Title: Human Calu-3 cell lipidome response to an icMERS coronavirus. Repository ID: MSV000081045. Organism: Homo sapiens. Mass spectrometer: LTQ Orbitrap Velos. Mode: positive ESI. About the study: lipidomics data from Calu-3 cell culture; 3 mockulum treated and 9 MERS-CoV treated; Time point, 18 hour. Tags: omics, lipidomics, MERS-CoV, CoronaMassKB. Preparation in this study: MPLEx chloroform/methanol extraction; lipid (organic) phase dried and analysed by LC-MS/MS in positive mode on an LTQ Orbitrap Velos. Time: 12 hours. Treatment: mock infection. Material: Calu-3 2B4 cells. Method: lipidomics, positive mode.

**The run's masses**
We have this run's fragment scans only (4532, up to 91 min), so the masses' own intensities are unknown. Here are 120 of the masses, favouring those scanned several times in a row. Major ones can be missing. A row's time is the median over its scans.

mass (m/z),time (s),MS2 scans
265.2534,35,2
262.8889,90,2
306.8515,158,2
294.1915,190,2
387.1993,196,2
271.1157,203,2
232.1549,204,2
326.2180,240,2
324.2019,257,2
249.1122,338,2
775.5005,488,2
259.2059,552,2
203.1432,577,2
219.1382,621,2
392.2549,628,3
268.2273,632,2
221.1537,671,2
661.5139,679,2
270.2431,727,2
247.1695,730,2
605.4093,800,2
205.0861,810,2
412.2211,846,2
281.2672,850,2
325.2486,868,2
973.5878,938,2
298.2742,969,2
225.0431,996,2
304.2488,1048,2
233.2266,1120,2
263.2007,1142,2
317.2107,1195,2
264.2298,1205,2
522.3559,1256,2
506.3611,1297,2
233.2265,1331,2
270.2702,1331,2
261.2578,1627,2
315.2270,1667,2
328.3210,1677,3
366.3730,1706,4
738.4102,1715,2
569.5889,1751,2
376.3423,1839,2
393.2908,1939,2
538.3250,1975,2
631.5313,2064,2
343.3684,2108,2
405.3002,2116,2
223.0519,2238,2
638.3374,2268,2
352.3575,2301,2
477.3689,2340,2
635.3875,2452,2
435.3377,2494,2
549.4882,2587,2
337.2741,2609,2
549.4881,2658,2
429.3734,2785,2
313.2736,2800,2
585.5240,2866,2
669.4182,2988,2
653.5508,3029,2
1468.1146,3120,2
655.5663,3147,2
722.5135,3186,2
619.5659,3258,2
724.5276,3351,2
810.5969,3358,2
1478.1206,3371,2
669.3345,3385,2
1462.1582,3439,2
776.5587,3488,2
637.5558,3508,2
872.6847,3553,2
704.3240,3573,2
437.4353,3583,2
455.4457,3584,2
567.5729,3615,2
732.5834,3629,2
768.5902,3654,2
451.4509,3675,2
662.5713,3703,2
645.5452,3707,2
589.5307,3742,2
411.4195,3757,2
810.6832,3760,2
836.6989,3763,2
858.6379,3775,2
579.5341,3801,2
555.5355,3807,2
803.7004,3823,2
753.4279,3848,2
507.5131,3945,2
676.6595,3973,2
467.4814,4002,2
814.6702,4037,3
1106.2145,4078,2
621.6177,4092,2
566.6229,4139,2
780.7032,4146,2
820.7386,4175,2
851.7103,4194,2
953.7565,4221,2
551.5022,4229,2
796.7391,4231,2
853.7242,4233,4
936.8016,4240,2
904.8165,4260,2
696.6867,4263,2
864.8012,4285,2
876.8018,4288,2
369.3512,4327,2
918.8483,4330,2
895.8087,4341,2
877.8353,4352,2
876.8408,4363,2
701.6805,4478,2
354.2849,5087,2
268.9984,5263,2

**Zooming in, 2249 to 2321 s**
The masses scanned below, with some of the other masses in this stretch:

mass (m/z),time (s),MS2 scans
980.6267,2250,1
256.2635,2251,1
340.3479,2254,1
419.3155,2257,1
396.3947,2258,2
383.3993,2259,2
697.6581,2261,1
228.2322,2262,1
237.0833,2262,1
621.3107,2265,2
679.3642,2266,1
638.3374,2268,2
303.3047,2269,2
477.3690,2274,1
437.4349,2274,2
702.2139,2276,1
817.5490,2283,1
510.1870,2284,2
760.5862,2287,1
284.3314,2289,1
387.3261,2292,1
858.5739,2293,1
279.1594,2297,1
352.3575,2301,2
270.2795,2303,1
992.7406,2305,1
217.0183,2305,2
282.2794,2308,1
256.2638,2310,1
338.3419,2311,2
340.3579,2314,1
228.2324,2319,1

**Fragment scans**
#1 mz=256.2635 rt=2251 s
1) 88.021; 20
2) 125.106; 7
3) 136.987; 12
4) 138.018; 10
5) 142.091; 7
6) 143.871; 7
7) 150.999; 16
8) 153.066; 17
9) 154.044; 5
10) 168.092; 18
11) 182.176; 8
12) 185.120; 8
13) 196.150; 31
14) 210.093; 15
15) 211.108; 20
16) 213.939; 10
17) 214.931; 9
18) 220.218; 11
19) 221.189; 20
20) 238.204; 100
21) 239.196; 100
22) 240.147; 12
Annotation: Tentative composition C16H34NO+. This scan alone may not settle the call.

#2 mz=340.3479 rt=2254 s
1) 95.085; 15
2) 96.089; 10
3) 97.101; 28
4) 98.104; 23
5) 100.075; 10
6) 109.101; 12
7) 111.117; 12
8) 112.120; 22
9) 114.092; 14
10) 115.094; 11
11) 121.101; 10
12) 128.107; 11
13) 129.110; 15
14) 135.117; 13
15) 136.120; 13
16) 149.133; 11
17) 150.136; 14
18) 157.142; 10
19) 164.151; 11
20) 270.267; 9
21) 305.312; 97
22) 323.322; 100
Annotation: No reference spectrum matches. No confident formula. Neutral losses: NH3 to 323.322, H2O + NH3 to 305.312. Low-mass fragments fit 135.117 C10H15+, 128.107 C7H14NO+, 121.101 C9H13+, 114.092 C6H12NO+, 111.117 C8H15+, 109.101 C8H13+, 97.101 C7H13+, 95.085 C7H11+.

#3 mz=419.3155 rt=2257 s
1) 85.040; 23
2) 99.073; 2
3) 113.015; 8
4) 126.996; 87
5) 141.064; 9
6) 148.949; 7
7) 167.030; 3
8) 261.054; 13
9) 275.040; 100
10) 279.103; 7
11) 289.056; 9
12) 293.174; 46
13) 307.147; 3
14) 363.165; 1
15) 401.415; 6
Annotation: Composition C26H43O4+; not identified further. This scan alone may not settle the call. Some main peaks are unassigned, so the spectrum may be mixed.

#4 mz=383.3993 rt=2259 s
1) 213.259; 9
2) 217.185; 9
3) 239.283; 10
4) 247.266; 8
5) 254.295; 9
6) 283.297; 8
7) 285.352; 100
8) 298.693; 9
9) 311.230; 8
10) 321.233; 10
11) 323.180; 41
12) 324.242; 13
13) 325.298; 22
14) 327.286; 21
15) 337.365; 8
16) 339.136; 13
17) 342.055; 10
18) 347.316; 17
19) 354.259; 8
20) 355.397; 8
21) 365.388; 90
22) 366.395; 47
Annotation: Tentative composition C24H51N2O+. This scan alone may not settle the call.

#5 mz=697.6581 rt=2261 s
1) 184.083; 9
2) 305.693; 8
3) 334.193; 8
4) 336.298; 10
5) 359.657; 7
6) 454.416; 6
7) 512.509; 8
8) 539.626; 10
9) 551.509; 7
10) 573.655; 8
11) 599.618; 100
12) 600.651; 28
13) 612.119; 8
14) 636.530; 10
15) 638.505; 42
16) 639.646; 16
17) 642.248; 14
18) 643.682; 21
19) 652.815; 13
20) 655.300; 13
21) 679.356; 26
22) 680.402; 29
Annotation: Tentative composition C44H86N2NaO2+. Another ion of the same compound would help confirm this.

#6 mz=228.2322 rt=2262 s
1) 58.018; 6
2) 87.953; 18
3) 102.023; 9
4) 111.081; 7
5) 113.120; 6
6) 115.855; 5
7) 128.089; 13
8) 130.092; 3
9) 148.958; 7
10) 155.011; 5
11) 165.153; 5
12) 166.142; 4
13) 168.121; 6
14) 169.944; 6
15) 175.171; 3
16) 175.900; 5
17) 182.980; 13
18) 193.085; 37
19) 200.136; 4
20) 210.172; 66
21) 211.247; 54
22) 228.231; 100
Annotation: Tentative composition C14H30NO+. This scan alone may not settle the call. Some main peaks are unassigned, so the spectrum may be mixed.

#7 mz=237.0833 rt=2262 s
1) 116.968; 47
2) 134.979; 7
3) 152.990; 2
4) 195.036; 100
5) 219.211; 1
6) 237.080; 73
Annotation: Likely inorganic or metal-containing ion. Estimated probability 0.93.

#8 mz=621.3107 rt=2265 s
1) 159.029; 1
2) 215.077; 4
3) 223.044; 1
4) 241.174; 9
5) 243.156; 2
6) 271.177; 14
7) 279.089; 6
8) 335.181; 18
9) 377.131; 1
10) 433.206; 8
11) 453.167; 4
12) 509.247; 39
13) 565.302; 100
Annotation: Composition C33H51O7P2+; not identified further. This scan alone may not settle the call. Some main peaks are unassigned, so the spectrum may be mixed.

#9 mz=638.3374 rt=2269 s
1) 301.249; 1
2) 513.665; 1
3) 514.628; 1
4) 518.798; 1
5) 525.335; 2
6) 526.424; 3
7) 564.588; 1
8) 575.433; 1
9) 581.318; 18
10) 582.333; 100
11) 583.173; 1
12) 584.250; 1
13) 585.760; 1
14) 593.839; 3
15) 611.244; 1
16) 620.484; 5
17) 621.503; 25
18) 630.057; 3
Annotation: Tentative composition C33H54NO7P2+. Another ion of the same compound would help confirm this. Some main peaks are unassigned, so the spectrum may be mixed.

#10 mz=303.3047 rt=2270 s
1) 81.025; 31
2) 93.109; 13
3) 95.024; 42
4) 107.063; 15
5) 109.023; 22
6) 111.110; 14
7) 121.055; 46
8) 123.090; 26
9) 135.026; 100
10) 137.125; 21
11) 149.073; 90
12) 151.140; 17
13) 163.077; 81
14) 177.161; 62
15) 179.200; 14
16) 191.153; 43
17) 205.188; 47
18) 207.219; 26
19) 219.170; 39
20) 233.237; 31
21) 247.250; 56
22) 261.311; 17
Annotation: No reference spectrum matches. No confident formula. Low-mass fragments fit 95.024 C4H3N2O+.

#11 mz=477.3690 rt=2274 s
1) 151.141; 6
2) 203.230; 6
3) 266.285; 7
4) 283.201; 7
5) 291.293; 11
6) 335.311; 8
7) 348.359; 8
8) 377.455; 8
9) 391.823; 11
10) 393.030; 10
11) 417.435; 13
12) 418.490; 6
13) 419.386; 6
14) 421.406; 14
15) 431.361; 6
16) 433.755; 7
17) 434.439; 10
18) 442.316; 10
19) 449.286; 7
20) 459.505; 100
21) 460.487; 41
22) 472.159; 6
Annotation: Tentative composition C28H49N2O4+. This scan alone may not settle the call.

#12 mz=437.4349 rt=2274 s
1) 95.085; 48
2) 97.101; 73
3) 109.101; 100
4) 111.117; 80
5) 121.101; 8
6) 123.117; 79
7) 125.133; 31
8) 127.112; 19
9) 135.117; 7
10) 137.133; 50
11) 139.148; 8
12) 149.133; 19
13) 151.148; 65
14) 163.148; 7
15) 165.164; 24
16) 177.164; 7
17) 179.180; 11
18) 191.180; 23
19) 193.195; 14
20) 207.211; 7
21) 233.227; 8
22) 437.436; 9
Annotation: Likely formula C29H56O2 ([M+H]+, ion C29H57O2+). Estimated probability 0.86.
Peak formulas, by exact mass: 95.085 = C7H11+; 97.101 = C7H13+; 109.101 = C8H13+; 111.117 = C8H15+; 121.101 = C9H13+; 123.117 = C9H15+; 125.133 = C9H17+; 127.112 = C8H15O+; 135.117 = C10H15+; 137.133 = C10H17+; 139.148 = C10H19+; 149.133 = C11H17+; 151.148 = C11H19+; 163.148 = C12H19+; 165.164 = C12H21+; 177.164 = C13H21+; 179.180 = C13H23+; 191.180 = C14H23+; 193.195 = C14H25+; 207.211 = C15H27+; 233.227 = C17H29+; 437.436 = C29H57O2+ precursor

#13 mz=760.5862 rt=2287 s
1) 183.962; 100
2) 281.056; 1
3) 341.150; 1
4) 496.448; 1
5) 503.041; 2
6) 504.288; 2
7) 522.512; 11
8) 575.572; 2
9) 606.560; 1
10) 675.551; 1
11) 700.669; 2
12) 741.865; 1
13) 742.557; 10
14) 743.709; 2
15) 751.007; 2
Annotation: Tentative composition C42H83NO8P+. This scan alone may not settle the call. Some main peaks are unassigned, so the spectrum may be mixed.

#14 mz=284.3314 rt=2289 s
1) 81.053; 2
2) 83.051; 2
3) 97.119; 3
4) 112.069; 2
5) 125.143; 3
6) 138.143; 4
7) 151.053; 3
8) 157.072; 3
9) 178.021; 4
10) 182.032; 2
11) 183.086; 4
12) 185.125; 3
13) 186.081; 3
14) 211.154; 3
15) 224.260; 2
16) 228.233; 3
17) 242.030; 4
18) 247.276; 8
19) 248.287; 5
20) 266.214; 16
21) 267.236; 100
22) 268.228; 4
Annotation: Tentative composition C19H42N+.

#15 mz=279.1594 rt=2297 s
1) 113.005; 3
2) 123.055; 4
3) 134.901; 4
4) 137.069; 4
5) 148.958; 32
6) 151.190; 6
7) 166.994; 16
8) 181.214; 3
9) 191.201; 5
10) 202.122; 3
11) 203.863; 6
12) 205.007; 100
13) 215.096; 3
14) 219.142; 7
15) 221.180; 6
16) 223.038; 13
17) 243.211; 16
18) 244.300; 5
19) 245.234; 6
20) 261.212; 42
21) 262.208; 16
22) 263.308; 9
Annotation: Composition C16H23O4+; not identified further. This scan alone may not settle the call. Some main peaks are unassigned, so the spectrum may be mixed.

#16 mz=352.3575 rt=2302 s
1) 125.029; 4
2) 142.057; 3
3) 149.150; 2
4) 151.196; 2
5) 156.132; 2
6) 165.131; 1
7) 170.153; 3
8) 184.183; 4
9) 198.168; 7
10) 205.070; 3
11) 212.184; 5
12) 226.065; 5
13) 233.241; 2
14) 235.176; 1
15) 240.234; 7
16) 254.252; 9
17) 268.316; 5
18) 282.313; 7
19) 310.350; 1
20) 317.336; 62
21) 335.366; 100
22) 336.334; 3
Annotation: Tentative composition C23H46NO+. This scan alone may not settle the call. Some main peaks are unassigned, so the spectrum may be mixed.

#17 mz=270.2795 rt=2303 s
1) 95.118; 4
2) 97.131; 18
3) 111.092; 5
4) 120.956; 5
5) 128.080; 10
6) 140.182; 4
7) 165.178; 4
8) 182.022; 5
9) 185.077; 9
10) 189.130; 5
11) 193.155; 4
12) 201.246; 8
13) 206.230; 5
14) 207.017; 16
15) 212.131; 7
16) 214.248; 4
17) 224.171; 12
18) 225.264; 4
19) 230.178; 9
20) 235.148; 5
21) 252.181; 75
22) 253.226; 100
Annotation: Composition C17H36NO+; not identified further. This scan alone may not settle the call.

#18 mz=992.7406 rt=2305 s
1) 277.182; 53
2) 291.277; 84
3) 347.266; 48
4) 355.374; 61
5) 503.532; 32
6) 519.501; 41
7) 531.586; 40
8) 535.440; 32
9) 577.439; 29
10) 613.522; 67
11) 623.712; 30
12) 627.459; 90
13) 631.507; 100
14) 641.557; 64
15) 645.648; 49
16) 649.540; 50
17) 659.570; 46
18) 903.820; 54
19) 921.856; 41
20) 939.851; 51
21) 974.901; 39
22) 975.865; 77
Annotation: Tentative composition C57H102NO12+. This scan alone may not settle the call.

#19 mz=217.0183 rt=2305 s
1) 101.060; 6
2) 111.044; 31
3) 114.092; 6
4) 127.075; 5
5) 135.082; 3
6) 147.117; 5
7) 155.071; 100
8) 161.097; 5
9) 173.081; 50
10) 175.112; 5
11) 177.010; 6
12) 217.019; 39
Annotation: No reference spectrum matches. No confident formula. Low-mass fragments fit 111.044 C6H7O2+.

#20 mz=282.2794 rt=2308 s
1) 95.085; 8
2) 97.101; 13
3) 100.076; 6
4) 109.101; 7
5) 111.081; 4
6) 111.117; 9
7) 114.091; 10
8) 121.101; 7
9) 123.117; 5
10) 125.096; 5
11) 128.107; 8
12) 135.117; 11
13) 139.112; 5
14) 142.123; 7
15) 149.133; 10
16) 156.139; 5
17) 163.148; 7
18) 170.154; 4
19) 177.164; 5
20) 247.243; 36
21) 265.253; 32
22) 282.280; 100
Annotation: Tentatively the lipid FA 18:1 amide (C18H35NO, [M+H]+). Estimated probability 0.61.
Peak formulas, by exact mass: 95.085 = C7H11+; 97.101 = C7H13+; 100.076 = C5H10NO+; 109.101 = C8H13+; 111.081 = C7H11O+; 111.117 = C8H15+; 114.091 = C6H12NO+; 121.101 = C9H13+; 123.117 = C9H15+; 125.096 = C8H13O+; 128.107 = C7H14NO+; 135.117 = C10H15+; 139.112 = C9H15O+; 142.123 = C8H16NO+; 149.133 = C11H17+; 156.139 = C9H18NO+; 170.154 = C10H20NO+; 247.243 = C18H31+; 265.253 = C18H33O+; 282.280 = C18H36NO+ precursor

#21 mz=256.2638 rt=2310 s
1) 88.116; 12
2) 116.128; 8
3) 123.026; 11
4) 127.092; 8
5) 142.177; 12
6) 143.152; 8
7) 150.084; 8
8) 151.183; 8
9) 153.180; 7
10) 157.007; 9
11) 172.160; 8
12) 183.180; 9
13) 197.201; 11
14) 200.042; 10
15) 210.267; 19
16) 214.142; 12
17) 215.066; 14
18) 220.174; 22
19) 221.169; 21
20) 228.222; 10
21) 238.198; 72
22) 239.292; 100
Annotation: Tentative composition C16H34NO+. May be an in-source fragment.

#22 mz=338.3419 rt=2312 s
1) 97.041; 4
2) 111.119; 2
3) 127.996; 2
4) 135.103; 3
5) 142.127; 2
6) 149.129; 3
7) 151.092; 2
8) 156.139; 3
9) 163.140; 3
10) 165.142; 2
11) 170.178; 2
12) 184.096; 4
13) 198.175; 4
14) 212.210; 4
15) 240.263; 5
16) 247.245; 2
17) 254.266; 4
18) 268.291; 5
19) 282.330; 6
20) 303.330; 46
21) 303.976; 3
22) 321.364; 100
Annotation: Composition C22H44NO+; not identified further. This scan alone may not settle the call. Some main peaks are unassigned, so the spectrum may be mixed.

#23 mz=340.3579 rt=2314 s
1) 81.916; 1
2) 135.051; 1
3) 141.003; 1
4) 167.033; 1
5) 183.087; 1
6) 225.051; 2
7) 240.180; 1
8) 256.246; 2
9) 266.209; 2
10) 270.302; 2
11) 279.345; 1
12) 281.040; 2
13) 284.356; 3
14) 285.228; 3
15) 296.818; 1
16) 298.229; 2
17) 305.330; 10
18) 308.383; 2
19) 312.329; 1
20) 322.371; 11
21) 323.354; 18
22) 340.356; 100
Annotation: Tentative composition C22H46NO+. This scan alone may not settle the call.

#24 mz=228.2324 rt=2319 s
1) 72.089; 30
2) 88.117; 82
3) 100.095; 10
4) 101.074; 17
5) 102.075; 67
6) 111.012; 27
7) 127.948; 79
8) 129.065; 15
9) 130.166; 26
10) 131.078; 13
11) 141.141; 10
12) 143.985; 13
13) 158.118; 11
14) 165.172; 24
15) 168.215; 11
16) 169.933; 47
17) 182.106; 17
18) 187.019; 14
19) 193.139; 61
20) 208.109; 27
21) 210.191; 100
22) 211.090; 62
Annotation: Tentative composition C14H30NO+. Some main peaks are unassigned, so the spectrum may be mixed.

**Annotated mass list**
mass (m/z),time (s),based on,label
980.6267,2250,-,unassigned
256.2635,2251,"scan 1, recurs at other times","tentatively C16H34NO+ (perhaps background, or a peak's tail)"
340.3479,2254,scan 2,unassigned
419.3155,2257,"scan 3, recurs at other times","probably C26H43O4+ (the spectrum may be mixed) (perhaps background, or a peak's tail)"
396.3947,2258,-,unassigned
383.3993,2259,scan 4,tentatively C24H51N2O+
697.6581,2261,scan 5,tentatively C44H86N2NaO2+
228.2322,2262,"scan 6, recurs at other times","tentatively C14H30NO+ (the spectrum may be mixed) (perhaps background, or a peak's tail)"
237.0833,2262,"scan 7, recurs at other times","probably an inorganic or metal-containing ion (perhaps background, or a peak's tail)"
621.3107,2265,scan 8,probably C33H51O7P2+ (the spectrum may be mixed)
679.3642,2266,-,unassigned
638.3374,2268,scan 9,tentatively C33H54NO7P2+ (the spectrum may be mixed)
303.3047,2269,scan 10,unassigned
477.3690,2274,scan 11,tentatively C28H49N2O4+
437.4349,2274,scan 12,probably C29H56O2 [M+H]+
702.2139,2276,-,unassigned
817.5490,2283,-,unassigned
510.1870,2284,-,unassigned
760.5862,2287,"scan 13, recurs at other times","tentatively C42H83NO8P+ (the spectrum may be mixed) (perhaps background, or a peak's tail)"
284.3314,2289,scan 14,tentatively C19H42N+
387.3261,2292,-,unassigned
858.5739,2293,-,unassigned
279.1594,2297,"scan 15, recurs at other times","probably C16H23O4+ (the spectrum may be mixed) (perhaps background, or a peak's tail)"
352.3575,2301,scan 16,tentatively C23H46NO+ (the spectrum may be mixed)
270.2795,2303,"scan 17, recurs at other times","probably C17H36NO+ (perhaps background, or a peak's tail)"
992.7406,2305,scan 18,tentatively C57H102NO12+
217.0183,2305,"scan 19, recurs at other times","unassigned (perhaps background, or a peak's tail)"
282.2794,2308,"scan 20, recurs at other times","tentatively FA 18:1 amide, C18H35NO [M+H]+, usually a lab contaminant (perhaps background, or a peak's tail)"
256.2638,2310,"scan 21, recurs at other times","tentatively C16H34NO+ (perhaps background, or a peak's tail)"
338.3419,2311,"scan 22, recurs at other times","probably C22H44NO+ (the spectrum may be mixed) (perhaps background, or a peak's tail)"
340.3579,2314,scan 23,tentatively C22H46NO+
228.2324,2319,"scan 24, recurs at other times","tentatively C14H30NO+ (the spectrum may be mixed) (perhaps background, or a peak's tail)"